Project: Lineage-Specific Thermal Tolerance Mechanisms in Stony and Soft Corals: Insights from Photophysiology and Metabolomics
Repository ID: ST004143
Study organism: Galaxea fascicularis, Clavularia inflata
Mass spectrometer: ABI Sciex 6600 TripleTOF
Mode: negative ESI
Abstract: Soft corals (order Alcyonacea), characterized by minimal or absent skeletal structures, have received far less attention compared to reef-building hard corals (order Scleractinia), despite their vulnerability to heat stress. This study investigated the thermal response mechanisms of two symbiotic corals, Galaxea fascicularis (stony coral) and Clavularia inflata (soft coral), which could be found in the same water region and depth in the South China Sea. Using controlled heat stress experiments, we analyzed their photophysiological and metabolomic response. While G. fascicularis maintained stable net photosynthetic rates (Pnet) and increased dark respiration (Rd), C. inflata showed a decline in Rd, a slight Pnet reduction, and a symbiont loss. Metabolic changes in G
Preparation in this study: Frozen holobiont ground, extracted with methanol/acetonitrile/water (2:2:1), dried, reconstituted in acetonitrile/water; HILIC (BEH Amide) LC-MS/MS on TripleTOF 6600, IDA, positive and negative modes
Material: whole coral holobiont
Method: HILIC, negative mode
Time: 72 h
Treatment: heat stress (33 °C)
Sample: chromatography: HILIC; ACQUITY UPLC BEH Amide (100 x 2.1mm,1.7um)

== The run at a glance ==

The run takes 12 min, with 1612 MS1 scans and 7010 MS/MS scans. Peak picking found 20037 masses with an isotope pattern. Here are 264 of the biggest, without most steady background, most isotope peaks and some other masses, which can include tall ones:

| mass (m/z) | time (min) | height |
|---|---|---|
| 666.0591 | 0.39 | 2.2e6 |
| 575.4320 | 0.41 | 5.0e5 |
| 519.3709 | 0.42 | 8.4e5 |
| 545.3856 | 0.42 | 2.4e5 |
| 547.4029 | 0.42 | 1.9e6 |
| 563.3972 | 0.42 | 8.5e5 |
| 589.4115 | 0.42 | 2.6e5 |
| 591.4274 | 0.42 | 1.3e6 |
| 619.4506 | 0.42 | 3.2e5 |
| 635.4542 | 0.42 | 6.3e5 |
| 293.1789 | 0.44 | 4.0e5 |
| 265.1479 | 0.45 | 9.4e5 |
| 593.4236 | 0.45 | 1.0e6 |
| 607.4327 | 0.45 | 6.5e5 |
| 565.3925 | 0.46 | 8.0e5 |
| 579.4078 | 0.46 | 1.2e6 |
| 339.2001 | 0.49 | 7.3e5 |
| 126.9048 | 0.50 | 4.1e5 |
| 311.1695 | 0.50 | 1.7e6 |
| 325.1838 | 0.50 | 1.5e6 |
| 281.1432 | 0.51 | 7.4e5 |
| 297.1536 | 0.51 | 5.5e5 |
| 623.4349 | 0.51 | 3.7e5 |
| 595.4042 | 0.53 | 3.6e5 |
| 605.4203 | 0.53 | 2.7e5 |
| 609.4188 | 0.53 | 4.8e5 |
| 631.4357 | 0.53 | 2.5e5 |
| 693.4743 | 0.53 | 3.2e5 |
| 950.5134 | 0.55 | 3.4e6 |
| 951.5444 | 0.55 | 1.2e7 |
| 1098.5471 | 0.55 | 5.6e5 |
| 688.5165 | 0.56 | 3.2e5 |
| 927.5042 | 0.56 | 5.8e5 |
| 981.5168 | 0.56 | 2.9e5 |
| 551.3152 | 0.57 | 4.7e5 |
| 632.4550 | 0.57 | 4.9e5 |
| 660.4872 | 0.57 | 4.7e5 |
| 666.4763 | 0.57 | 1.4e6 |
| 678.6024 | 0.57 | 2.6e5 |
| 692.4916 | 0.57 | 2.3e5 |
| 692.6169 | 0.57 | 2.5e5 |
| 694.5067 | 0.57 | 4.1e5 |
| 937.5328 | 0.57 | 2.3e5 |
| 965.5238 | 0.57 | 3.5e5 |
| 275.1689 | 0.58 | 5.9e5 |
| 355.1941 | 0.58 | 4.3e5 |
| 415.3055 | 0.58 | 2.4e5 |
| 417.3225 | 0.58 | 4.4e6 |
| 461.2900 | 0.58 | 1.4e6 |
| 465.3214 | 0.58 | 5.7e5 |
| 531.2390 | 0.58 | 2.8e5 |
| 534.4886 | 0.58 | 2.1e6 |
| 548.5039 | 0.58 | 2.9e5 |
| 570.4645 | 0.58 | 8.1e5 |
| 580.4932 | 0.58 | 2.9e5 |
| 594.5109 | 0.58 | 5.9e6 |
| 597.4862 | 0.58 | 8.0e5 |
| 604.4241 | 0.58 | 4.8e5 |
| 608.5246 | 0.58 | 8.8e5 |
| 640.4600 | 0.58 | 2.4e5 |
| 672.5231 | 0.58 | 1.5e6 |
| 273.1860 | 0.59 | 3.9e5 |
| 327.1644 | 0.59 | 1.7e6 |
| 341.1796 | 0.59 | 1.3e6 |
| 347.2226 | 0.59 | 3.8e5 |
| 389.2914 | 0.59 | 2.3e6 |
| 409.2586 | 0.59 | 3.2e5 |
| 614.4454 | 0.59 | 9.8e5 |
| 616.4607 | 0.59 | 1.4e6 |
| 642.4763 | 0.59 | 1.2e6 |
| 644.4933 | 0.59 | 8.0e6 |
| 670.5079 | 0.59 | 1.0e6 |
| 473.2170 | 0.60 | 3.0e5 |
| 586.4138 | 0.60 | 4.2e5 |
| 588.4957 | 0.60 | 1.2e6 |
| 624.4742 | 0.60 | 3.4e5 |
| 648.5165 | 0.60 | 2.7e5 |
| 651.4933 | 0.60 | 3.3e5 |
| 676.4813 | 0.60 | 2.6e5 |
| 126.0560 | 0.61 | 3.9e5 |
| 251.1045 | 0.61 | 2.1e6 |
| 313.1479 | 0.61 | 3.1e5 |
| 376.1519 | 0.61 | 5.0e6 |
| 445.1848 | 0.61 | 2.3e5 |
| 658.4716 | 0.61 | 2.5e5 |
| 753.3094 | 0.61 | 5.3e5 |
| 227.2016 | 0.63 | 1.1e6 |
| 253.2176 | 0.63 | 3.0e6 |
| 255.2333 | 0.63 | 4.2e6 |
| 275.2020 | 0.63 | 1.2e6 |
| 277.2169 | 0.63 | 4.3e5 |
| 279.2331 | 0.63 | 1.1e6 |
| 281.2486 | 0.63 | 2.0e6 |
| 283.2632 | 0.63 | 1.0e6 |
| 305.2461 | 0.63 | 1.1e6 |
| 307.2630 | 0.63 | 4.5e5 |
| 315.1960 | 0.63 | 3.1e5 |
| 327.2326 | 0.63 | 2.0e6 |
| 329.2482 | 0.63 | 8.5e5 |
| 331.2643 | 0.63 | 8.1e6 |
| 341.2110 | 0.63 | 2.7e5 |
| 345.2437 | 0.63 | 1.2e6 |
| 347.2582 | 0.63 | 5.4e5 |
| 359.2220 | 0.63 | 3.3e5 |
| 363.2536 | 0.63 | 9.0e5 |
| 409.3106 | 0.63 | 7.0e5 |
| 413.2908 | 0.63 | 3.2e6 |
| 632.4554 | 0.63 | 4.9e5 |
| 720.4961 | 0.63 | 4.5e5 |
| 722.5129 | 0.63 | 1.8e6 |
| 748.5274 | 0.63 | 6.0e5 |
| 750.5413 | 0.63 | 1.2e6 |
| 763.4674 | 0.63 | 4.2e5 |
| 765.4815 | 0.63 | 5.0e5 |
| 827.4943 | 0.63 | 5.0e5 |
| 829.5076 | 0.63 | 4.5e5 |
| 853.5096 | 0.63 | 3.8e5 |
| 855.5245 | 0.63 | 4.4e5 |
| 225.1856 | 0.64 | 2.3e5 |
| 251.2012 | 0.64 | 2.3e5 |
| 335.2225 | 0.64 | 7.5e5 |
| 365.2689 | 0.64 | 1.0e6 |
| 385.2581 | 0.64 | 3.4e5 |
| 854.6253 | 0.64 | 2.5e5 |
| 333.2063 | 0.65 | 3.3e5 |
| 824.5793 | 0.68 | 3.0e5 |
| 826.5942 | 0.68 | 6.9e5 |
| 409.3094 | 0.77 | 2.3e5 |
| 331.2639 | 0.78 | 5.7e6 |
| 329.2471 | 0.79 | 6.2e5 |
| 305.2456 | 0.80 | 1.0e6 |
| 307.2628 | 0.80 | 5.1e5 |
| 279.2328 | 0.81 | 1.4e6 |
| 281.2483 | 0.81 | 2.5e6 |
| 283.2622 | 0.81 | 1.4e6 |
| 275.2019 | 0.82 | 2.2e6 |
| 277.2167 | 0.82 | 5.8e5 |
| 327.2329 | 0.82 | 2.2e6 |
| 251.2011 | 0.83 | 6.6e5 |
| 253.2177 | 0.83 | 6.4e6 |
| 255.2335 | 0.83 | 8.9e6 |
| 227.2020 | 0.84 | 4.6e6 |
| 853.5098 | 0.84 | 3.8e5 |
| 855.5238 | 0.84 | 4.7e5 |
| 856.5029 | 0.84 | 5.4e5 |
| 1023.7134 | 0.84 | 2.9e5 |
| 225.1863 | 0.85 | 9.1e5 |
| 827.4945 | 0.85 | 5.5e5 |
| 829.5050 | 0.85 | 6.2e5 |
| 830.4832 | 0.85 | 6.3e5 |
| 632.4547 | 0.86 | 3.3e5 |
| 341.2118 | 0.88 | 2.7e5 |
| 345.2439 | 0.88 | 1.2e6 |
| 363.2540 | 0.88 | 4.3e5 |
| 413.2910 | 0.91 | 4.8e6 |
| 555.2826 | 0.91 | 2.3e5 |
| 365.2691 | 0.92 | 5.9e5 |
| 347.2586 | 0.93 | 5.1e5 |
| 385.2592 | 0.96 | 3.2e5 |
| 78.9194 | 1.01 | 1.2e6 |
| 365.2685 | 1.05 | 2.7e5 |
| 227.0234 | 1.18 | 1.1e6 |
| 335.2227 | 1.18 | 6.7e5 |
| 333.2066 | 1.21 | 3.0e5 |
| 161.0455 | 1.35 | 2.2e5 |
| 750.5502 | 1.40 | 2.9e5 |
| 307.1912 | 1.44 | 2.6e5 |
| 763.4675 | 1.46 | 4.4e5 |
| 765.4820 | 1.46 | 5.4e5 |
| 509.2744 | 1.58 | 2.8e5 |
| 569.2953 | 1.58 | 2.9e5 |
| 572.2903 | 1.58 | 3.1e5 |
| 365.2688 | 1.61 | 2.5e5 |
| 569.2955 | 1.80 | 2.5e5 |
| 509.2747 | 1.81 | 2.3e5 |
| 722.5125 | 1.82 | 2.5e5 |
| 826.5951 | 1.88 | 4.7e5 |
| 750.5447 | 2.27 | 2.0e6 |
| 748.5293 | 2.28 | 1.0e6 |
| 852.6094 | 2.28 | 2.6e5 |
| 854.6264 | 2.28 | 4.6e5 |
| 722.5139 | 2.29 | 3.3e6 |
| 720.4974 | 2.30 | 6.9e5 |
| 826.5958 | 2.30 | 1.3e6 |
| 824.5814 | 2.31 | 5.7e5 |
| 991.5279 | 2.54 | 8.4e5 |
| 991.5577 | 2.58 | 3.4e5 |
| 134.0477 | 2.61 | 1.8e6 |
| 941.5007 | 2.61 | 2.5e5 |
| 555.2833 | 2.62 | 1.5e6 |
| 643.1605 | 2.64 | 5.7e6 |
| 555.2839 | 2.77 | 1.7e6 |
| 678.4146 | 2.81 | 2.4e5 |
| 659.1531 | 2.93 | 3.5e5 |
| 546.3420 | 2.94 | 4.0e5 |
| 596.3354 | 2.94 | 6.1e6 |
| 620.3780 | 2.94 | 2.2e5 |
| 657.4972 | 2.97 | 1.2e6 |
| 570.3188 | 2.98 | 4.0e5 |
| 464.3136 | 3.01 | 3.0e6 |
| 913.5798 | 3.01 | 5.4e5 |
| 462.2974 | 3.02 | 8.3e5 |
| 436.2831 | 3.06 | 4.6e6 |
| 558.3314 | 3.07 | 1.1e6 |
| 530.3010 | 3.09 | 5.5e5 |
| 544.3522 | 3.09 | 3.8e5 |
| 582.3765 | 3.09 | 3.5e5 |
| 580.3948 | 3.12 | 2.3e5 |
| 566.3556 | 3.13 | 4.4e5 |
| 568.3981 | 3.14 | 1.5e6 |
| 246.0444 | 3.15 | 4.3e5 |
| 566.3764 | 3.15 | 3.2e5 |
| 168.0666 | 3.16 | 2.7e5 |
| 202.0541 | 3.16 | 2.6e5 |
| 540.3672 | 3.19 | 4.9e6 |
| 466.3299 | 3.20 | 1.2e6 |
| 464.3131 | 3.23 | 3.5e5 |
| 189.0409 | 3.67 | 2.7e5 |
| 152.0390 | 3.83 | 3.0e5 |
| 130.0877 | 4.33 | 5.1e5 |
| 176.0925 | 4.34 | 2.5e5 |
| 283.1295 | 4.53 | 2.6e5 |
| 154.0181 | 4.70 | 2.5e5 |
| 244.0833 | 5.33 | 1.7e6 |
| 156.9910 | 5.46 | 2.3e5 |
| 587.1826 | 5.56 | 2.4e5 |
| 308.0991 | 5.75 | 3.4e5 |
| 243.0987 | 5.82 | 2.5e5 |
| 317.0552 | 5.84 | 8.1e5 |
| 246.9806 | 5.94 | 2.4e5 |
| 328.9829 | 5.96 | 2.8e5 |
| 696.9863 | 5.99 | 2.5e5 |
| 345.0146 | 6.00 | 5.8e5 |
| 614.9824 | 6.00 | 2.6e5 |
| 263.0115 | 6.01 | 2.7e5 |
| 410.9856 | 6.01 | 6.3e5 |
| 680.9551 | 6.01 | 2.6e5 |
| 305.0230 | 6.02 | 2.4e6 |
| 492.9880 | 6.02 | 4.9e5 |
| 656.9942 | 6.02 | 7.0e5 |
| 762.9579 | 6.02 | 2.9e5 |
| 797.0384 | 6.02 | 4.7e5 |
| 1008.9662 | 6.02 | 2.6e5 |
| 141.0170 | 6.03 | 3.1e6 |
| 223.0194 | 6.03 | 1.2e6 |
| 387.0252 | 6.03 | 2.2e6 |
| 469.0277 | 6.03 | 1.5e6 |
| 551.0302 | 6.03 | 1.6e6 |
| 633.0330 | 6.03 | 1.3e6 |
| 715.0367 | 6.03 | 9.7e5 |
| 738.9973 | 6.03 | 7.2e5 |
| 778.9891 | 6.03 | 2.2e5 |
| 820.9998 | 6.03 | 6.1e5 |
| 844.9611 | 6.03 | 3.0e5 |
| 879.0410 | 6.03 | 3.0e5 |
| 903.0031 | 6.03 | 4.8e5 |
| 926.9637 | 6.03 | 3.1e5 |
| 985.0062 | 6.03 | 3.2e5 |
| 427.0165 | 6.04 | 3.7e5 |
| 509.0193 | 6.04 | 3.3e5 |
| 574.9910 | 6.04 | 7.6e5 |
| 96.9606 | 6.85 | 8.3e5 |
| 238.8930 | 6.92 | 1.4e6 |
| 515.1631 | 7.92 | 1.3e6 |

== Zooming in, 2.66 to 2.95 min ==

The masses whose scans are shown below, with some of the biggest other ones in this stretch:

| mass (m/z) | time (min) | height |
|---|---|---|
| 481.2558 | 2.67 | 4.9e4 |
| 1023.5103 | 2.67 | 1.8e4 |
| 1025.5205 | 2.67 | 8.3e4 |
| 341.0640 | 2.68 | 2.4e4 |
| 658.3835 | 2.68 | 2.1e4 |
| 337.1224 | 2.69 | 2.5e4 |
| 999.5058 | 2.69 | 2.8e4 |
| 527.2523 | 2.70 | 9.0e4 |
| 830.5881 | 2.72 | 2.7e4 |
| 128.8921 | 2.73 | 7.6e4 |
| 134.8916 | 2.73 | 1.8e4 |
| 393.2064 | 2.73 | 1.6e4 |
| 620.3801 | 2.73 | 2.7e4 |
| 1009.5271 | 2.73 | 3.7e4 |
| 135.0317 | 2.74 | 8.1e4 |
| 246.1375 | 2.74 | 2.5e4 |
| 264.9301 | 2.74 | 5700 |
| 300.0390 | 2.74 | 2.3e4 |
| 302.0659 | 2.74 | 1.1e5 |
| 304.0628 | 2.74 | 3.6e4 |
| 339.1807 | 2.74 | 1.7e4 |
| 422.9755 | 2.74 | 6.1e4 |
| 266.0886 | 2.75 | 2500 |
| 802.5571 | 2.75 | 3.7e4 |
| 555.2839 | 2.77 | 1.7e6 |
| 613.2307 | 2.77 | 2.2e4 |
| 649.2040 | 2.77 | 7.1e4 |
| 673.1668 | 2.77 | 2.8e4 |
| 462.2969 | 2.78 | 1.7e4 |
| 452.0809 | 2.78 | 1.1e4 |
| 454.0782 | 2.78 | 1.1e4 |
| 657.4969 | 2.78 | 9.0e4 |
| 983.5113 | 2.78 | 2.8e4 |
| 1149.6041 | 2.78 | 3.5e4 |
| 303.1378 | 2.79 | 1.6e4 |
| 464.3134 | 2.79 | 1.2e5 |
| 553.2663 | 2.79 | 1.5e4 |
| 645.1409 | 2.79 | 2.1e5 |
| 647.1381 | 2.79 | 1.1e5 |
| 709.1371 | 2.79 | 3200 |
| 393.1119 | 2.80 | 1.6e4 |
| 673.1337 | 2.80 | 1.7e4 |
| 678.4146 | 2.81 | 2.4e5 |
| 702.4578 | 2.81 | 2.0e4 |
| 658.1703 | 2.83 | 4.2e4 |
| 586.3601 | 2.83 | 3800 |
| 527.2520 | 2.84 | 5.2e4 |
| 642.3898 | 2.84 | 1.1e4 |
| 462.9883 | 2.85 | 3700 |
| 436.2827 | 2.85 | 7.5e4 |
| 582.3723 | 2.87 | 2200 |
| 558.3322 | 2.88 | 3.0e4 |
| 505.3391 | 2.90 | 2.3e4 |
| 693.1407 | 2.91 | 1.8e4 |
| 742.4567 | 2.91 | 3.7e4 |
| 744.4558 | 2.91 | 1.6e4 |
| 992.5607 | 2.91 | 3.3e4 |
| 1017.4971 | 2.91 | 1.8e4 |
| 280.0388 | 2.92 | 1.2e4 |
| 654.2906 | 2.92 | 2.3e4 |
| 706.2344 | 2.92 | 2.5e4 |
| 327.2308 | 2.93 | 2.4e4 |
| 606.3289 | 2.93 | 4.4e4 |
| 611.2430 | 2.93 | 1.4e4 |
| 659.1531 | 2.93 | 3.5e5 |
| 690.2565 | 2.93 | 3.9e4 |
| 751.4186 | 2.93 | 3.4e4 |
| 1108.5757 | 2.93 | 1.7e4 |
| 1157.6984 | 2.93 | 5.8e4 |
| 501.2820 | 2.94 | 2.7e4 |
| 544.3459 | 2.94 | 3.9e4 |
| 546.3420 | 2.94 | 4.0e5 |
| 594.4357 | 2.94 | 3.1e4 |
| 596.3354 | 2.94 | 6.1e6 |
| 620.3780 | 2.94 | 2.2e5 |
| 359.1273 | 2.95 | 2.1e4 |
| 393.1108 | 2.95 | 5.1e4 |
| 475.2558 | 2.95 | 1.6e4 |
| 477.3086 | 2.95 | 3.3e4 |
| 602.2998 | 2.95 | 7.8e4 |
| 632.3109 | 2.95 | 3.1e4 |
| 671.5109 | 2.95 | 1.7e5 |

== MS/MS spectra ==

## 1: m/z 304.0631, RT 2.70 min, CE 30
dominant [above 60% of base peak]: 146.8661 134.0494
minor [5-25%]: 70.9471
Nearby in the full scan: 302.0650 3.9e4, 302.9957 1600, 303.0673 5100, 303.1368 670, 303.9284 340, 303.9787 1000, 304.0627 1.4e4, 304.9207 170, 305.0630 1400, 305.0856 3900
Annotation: Likely inorganic or metal-containing ion. A better scan would help confirm this. Estimated probability 0.78.

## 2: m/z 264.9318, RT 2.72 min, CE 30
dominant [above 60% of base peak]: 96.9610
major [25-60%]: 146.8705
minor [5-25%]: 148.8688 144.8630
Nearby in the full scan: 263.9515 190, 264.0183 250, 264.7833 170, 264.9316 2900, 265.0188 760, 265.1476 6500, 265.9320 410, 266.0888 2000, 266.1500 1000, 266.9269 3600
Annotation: Likely inorganic or metal-containing ion. A better scan would help confirm this. Estimated probability 0.78. The spectrum may be mixed.

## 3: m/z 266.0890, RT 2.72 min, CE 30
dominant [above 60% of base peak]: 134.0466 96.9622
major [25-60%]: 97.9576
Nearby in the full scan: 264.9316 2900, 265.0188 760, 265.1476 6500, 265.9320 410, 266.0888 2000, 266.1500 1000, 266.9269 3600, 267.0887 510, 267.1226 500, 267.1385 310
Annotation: Tentatively Adenosine, Nc1ncnc2c1ncn2C1OC(CO)C(O)C1O or a related isomer (C10H13N5O4, [M-H]-).

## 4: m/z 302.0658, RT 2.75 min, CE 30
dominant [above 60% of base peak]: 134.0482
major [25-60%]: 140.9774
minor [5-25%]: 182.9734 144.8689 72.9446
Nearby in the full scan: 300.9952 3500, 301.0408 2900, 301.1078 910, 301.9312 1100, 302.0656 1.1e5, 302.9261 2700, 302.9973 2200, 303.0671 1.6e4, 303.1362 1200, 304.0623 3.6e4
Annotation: Comes out with scan 3, and the two masses fit one molecule, C10H13N5O4, as [M-H]- there and [M+Cl]- here. [M+Cl]- of C10H13N5O4; best candidate, uncertain: Adenosine, Nc1ncnc2c1ncn2C1OC(CO)C(O)C1O. Estimated probability 0.63.
Ranked candidates for C10H13N5O4 [M+Cl]-:
Adenosine, Nc1ncnc2c1ncn2C1OC(CO)C(O)C1O: 0.63
not listed: 0.37

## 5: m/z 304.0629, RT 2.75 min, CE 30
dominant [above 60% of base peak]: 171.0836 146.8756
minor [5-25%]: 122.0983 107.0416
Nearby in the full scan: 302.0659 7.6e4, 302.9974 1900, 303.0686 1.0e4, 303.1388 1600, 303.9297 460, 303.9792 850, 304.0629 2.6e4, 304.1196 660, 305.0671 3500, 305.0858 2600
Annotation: Likely inorganic or metal-containing ion. A better scan would help confirm this. Estimated probability 0.78.

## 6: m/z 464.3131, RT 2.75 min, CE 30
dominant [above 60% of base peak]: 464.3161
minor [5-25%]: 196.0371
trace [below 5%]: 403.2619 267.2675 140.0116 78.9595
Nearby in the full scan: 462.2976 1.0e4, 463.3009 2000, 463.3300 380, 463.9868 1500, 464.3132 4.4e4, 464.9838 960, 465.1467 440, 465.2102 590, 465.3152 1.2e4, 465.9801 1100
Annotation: The ion is C23H47NO6P-. Estimated probability 1.00. Likely class: Glycerophospholipids.
Peak formulas, by exact mass:
78.9595: O3P-
140.0116: C2H7NO4P-
196.0371: C5H11NO5P-
267.2675: C18H35O-
403.2619: C21H40O5P-
464.3161: C23H47NO6P- (precursor)

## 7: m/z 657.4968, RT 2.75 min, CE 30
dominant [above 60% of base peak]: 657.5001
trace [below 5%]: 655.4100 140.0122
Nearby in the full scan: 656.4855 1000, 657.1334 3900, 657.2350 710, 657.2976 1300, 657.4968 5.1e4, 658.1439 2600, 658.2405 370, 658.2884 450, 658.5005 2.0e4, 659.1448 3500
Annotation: A weak lead: PE-Cer 34:2;O2, C36H71N2O6P, [M-H]-. Estimated probability 0.63.
Peak formulas, by exact mass:
140.0122: C2H7NO4P-
657.5001: C36H70N2O6P- (precursor)

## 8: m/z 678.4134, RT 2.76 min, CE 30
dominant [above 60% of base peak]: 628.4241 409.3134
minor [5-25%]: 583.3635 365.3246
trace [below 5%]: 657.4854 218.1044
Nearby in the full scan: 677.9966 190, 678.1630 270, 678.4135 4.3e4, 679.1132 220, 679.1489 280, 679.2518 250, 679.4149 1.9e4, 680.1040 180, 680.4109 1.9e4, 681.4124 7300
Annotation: Tentatively CCC=CCC=CCC=CCC=CCC=CCC=CCC=CCCCCCC(=O)OCC(O)COC(OCC[N+](C)(C)C)C(=O)[O-] or a related isomer (C38H61NO7, [M+Cl]-). Estimated probability 0.66.
Peak formulas, by exact mass:
409.3134: C28H41O2-
628.4241: C37H58NO7-

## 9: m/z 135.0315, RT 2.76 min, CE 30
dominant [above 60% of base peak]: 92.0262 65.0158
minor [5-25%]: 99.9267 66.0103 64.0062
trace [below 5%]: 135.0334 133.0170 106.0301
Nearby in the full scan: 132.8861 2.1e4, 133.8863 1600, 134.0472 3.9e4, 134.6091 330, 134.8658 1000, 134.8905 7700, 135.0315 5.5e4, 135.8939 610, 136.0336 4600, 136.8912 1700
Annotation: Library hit: Hypoxanthine; C5H4N4O; [M-H]-; O=c1nc[nH]c2nc[nH]c12.
Peak formulas, by exact mass:
92.0262: C4H2N3-

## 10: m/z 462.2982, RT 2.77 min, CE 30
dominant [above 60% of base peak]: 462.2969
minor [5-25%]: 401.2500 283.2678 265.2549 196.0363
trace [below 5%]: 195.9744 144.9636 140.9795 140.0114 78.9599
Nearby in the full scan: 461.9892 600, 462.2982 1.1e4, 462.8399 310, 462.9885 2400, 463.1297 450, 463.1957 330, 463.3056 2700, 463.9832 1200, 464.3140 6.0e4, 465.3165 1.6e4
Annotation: The ion is C23H45NO6P-. A better scan would help confirm this.

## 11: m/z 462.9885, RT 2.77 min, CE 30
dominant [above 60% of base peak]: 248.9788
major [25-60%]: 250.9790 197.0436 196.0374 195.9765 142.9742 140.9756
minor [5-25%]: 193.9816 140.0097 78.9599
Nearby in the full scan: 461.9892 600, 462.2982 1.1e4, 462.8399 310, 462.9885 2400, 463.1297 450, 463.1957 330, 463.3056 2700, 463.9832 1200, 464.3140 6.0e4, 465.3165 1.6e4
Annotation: Likely inorganic or metal-containing ion. Estimated probability 0.80. The spectrum may be mixed.

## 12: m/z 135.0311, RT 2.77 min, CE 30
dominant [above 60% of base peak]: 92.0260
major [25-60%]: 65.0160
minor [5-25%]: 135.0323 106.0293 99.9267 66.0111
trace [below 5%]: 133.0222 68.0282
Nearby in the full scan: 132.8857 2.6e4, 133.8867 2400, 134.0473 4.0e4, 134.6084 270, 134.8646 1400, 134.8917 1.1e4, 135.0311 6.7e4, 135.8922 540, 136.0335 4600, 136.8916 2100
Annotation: Ion C5H3N4O-, likely [M-H]- of C5H4N4O; structure open. Estimated probability 0.99. Likely class: Imidazopyrimidines.
Ranked candidates for C5H4N4O [M-H]-:
Hypoxanthine, Oc1ncnc2nc[nH]c12: 0.26
Allopurinol, Oc1ncnc2n[nH]cc12: 0.16
2-Hydroxypurine, O=c1ncc2[nH]cnc2[nH]1: 0.05
not listed: 0.53
Peak formulas, by exact mass:
92.0260: C4H2N3-
135.0323: C5H3N4O- (precursor)

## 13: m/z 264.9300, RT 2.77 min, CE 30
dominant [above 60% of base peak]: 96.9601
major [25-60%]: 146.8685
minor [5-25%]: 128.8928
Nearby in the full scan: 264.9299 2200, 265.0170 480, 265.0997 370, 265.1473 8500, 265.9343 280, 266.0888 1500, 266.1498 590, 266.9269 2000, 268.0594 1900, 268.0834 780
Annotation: Likely inorganic or metal-containing ion. Estimated probability 0.80. The spectrum may be mixed.

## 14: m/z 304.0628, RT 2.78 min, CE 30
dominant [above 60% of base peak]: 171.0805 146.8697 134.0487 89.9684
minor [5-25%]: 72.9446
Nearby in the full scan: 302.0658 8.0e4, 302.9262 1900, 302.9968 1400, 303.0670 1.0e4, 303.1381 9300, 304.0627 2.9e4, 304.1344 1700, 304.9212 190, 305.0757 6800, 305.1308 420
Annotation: Likely inorganic or metal-containing ion. A better scan would help confirm this. Estimated probability 0.78.

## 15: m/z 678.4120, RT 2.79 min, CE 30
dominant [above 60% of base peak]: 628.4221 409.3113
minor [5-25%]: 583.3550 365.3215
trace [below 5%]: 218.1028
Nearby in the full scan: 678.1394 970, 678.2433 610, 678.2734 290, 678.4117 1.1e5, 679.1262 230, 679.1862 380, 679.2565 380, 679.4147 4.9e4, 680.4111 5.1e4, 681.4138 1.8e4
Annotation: Tentatively CCC=CCC=CCC=CCC=CCC=CCC=CCC=CCCCCCC(=O)OCC(O)COC(OCC[N+](C)(C)C)C(=O)[O-] or a related isomer (C38H61NO7, [M+Cl]-). Estimated probability 0.66.
Peak formulas, by exact mass:
365.3215: C27H41-
583.3550: C36H52ClO4-
628.4221: C37H58NO7-

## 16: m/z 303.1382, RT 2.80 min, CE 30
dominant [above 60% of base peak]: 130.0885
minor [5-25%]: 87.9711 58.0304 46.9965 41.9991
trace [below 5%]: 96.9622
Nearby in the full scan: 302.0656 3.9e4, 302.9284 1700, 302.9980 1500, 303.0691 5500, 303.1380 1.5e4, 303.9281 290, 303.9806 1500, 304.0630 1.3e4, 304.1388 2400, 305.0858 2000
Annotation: Ion C13H23N2O4S-, likely [M-H]- of C13H24N2O4S; structure open. A better scan would help confirm this. Estimated probability 0.93.
Ranked candidates for C13H24N2O4S [M-H]-:
N-acetyl-methionyl-isoleucine, CCC(C)C(NC(=O)C(CCSC)NC(C)=O)C(=O)O: 0.14
N-acetyl-methionyl-leucine, CSCCC(NC(C)=O)C(=O)NC(CC(C)C)C(=O)O: 0.10
not listed: 0.76
Peak formulas, by exact mass:
41.9991: CNO-
46.9965: CH3S-
58.0304: C2H4NO-
130.0885: C6H12NO2-

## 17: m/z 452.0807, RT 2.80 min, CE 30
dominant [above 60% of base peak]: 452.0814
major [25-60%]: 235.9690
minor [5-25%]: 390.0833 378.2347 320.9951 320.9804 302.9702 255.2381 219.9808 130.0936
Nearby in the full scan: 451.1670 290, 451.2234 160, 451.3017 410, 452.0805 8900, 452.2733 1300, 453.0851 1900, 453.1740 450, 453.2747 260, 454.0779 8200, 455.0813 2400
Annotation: Tentative formulas, best first: C12H23NO15P- 0.09.

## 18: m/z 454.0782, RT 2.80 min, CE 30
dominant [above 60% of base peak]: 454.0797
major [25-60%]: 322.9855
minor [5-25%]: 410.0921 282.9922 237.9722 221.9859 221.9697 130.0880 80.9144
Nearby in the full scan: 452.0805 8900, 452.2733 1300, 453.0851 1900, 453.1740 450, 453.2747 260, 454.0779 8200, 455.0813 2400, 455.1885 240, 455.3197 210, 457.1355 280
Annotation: Small ions: 130.0880 C6H12NO2-. Tentative formulas, best first: C19H20NO10S- 0.25.

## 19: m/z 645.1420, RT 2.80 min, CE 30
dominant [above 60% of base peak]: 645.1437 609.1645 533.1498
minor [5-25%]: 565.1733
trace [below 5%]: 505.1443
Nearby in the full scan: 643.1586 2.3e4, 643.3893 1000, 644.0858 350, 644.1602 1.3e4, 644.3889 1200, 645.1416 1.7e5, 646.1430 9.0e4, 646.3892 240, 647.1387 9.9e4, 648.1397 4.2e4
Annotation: Losses from the precursor: HCl to 609.1645. Tentative formulas, best first: C24H34ClO18- 0.14.

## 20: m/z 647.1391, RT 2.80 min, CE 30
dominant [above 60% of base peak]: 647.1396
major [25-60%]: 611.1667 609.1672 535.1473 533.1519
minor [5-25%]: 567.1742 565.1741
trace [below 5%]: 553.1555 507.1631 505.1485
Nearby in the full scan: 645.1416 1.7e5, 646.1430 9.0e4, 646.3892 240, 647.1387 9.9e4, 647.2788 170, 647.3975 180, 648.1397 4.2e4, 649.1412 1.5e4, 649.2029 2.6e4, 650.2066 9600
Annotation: Losses from the precursor: HCl to 611.1667, HPO3 to 567.1742.

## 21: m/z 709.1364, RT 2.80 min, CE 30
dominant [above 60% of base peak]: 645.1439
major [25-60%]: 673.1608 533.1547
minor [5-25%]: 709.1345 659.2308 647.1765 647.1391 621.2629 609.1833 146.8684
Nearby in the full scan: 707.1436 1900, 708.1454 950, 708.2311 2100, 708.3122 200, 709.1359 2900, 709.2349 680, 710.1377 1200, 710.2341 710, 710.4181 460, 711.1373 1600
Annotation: Losses from the precursor: HCl to 673.1608. Tentative formulas, best first: C28H34ClO19- 0.08.

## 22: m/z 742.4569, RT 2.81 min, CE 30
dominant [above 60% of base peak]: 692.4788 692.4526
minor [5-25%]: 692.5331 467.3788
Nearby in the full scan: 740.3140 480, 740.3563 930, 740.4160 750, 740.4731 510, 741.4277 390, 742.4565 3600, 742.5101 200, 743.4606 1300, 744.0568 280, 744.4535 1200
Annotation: A weak lead: LPC 32:6, C40H70NO7P, [M+Cl]-. A better scan would help confirm this. Estimated probability 0.53.
Peak formulas, by exact mass:
692.4788: C40H69O7P-•

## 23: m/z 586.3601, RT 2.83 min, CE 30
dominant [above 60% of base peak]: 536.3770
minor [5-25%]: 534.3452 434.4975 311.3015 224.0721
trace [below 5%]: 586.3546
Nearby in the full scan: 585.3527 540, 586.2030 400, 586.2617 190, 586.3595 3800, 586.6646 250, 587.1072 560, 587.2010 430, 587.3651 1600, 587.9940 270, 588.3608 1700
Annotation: Best ion formula, uncertain: C28H58ClNO7P-.

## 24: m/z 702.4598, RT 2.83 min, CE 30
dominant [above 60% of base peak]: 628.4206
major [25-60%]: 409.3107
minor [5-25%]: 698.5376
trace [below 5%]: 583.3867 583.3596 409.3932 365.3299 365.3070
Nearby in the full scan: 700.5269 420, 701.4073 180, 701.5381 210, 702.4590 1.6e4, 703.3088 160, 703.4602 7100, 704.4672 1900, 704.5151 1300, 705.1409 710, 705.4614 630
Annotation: Comes out with scan 8, and the two masses fit one molecule, C38H61NO7, as [M+Cl]- there and [M+CH3COO]- here. So this ion is probably C40H64NO9-.
Ranked candidates for C38H61NO7 [M+CH3COO]-:
CCC=CCC=CCC=CCC=CCC=CCC=CCC=CCCCCCC(=O)OCC(O)COC(OCC[N+](C)(C)C)C(=O)[O-]: 0.48
not listed: 0.52
Peak formulas, by exact mass:
409.3107: C28H41O2-
628.4206: C37H58NO7-

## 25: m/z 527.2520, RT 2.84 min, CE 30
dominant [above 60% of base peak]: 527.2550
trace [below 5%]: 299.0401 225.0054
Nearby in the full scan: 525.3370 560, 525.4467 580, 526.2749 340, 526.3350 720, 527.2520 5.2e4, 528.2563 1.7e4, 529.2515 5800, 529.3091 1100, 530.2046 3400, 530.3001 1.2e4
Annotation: Lipid SQMG 14:0 (C23H44O11S, [M-H]-); chains and positions are not fixed. Estimated probability 0.96.
Peak formulas, by exact mass:
225.0054: C9H5O7-
527.2550: C23H43O11S- (precursor)

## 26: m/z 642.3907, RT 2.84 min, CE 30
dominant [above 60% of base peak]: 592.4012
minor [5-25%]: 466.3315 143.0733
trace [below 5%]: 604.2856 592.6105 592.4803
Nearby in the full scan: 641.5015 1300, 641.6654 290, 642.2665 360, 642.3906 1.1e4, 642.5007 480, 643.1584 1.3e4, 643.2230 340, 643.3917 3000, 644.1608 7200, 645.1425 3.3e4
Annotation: Tentative formulas, best first: C37H57NO6P- 0.17.

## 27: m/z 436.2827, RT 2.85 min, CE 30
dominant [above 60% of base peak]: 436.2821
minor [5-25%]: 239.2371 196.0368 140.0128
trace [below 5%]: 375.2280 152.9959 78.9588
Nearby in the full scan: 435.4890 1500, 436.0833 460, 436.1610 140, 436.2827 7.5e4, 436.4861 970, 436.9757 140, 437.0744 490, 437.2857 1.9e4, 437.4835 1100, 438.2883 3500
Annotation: The ion is C21H43NO6P-. Estimated probability 1.00. Likely class: Glycerophospholipids.
Peak formulas, by exact mass:
78.9588: O3P-
140.0128: C2H7NO4P-
196.0368: C5H11NO5P-
239.2371: C16H31O-
375.2280: C19H36O5P-
436.2821: C21H43NO6P- (precursor)

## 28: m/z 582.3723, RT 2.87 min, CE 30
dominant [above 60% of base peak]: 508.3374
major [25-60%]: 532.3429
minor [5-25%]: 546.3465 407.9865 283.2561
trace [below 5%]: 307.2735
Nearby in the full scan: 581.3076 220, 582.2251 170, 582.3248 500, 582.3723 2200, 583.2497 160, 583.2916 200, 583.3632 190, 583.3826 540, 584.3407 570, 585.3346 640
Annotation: Best ion formula, uncertain: C28H57NO9P-. A better scan would help confirm this. Estimated probability 0.87.
Peak formulas, by exact mass:
508.3374: C25H51NO7P-
532.3429: C27H51NO7P-

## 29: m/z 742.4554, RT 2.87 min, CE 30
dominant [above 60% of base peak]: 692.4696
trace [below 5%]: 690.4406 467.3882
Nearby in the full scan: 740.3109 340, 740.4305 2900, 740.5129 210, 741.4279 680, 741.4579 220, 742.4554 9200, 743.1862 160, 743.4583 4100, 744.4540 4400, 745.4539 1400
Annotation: Best ion formula, uncertain: C40H70ClNO7P-.

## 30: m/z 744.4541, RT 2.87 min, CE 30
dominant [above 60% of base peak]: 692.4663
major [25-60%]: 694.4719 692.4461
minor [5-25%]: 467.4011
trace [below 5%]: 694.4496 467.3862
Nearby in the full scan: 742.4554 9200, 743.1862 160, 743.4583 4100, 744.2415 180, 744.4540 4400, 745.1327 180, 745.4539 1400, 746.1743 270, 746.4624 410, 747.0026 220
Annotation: Best ion formula, uncertain: C40H70ClNO7P-. The selected precursor is its M+2 isotope peak.

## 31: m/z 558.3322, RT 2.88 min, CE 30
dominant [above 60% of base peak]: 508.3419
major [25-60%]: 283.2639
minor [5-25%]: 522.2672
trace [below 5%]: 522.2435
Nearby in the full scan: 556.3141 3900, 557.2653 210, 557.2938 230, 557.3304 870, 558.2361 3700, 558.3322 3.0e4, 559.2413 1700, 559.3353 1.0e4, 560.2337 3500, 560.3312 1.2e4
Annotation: The ion is C26H54ClNO7P-.

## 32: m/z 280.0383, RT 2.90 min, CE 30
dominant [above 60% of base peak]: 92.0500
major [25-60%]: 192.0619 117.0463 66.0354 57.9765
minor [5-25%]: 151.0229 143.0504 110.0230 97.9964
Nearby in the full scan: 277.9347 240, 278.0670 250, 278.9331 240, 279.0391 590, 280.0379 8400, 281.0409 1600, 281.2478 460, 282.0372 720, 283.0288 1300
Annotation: Small ions: 92.0500 C6H6N-, 66.0354 C4H4N-. Tentative formulas, best first: C11H10N3O4S- 0.42.

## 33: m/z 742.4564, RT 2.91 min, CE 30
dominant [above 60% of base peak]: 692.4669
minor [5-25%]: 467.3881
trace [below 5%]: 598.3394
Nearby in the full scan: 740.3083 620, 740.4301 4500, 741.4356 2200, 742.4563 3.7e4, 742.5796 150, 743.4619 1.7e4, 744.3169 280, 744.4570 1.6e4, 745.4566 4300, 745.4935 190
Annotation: Best ion formula, uncertain: C40H70ClNO7P-. A better scan would help confirm this.

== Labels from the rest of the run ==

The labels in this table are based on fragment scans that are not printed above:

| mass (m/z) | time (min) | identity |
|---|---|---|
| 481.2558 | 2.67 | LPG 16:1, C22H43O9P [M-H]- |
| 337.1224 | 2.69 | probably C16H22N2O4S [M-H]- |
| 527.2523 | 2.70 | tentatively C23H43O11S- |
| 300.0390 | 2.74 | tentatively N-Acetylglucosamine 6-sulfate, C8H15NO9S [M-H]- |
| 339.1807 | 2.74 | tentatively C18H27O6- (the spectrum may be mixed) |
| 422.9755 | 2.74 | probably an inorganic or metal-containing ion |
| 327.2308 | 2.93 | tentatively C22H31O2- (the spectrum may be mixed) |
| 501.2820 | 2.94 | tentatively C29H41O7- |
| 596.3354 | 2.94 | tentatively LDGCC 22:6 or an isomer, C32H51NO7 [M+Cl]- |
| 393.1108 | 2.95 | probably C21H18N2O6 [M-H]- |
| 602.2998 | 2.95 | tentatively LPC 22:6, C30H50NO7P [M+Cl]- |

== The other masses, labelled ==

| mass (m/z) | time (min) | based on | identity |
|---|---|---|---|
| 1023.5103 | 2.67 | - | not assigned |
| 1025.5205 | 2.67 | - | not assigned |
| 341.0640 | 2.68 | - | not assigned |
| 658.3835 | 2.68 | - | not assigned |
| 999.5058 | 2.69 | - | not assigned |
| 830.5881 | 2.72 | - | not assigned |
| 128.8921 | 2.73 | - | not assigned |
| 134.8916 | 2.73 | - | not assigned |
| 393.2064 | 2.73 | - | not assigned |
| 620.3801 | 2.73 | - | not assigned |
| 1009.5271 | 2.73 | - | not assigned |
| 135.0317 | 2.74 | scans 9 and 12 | putatively Hypoxanthine, C5H4N4O [M-H]- |
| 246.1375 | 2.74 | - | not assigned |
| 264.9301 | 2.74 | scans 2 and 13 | probably an inorganic or metal-containing ion |
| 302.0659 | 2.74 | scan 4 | tentatively Adenosine, C10H13N5O4 [M+Cl]- |
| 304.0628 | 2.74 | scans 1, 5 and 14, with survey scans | probably an isotope peak of 302.0659 |
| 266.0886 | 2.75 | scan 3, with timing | probably [M-H]- of the molecule that gives 302.0659 (tentatively Adenosine) |
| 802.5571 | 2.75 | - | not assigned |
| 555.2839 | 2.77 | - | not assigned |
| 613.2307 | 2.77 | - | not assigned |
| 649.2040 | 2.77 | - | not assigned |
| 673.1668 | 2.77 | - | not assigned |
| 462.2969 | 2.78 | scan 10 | probably C23H45NO6P- |
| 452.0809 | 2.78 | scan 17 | not assigned |
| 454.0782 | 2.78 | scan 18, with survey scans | probably an isotope peak of 452.0809 |
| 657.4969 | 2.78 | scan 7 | tentatively PE-Cer 34:2;O2, C36H71N2O6P [M-H]- |
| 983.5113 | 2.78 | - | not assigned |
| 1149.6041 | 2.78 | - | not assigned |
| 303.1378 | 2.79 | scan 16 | probably C13H24N2O4S [M-H]- |
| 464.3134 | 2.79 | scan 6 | C23H47NO6P- |
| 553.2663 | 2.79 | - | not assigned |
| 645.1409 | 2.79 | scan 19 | not assigned |
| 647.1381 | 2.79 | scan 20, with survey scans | probably an isotope peak of 645.1409 |
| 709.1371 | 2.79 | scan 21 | not assigned |
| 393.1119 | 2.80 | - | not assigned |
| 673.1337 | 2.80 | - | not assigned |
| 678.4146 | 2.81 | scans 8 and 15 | tentatively CCC=CCC=CCC=CCC=CCC=CCC=CCC=CCCCCCC(=O)OCC(O)COC(OCC[N+](C)(C)C)C(=O)[O-] or an isomer, C38H61NO7 [M+Cl]- |
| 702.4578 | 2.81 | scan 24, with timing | probably [M+CH3COO]- of the molecule that gives 678.4146 (C38H61NO7) |
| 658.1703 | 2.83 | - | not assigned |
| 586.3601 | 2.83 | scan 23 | tentatively C28H58ClNO7P- |
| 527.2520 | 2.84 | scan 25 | SQMG 14:0, C23H44O11S [M-H]- |
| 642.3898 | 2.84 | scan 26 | not assigned |
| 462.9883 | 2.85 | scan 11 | probably an inorganic or metal-containing ion |
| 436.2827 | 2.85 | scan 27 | C21H43NO6P- |
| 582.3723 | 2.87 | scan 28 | tentatively C28H57NO9P- |
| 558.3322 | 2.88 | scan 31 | probably C26H54ClNO7P- |
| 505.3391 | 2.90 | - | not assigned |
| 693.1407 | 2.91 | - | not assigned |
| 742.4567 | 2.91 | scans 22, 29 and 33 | tentatively LPC 32:6, C40H70NO7P [M+Cl]- |
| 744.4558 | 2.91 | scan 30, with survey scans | probably an isotope peak of 742.4567 |
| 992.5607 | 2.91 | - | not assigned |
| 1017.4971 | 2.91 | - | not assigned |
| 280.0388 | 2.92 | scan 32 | not assigned |
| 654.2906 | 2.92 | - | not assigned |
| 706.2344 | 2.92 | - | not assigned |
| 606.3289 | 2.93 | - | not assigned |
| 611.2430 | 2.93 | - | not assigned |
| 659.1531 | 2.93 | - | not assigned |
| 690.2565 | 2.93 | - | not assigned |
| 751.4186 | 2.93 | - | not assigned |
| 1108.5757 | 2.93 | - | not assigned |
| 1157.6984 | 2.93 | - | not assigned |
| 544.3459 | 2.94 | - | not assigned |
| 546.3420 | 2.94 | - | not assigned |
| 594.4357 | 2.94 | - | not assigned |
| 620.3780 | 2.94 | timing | probably [M+CH3COO]- of the molecule that gives 596.3354 (tentatively LDGCC 22:6 or an isomer) |
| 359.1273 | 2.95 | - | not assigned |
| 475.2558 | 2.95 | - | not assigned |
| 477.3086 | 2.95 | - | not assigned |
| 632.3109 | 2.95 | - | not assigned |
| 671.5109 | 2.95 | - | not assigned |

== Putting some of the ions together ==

- At 2.74 min, 2 masses probably come from one molecule, tentatively Adenosine (C10H13N5O4): 302.0659 [M+Cl]- and 266.0886 [M-H]-.
- At 2.81 min, 2 masses probably come from one molecule, tentatively CCC=CCC=CCC=CCC=CCC=CCC=CCC=CCCCCCC(=O)OCC(O)COC(OCC[N+](C)(C)C)C(=O)[O-] or an isomer (C38H61NO7): 678.4146 [M+Cl]- and 702.4578 [M+CH3COO]-.
- At 2.94 min, 2 masses probably come from one molecule, tentatively LDGCC 22:6 or an isomer (C32H51NO7): 596.3354 [M+Cl]- and 620.3780 [M+CH3COO]-.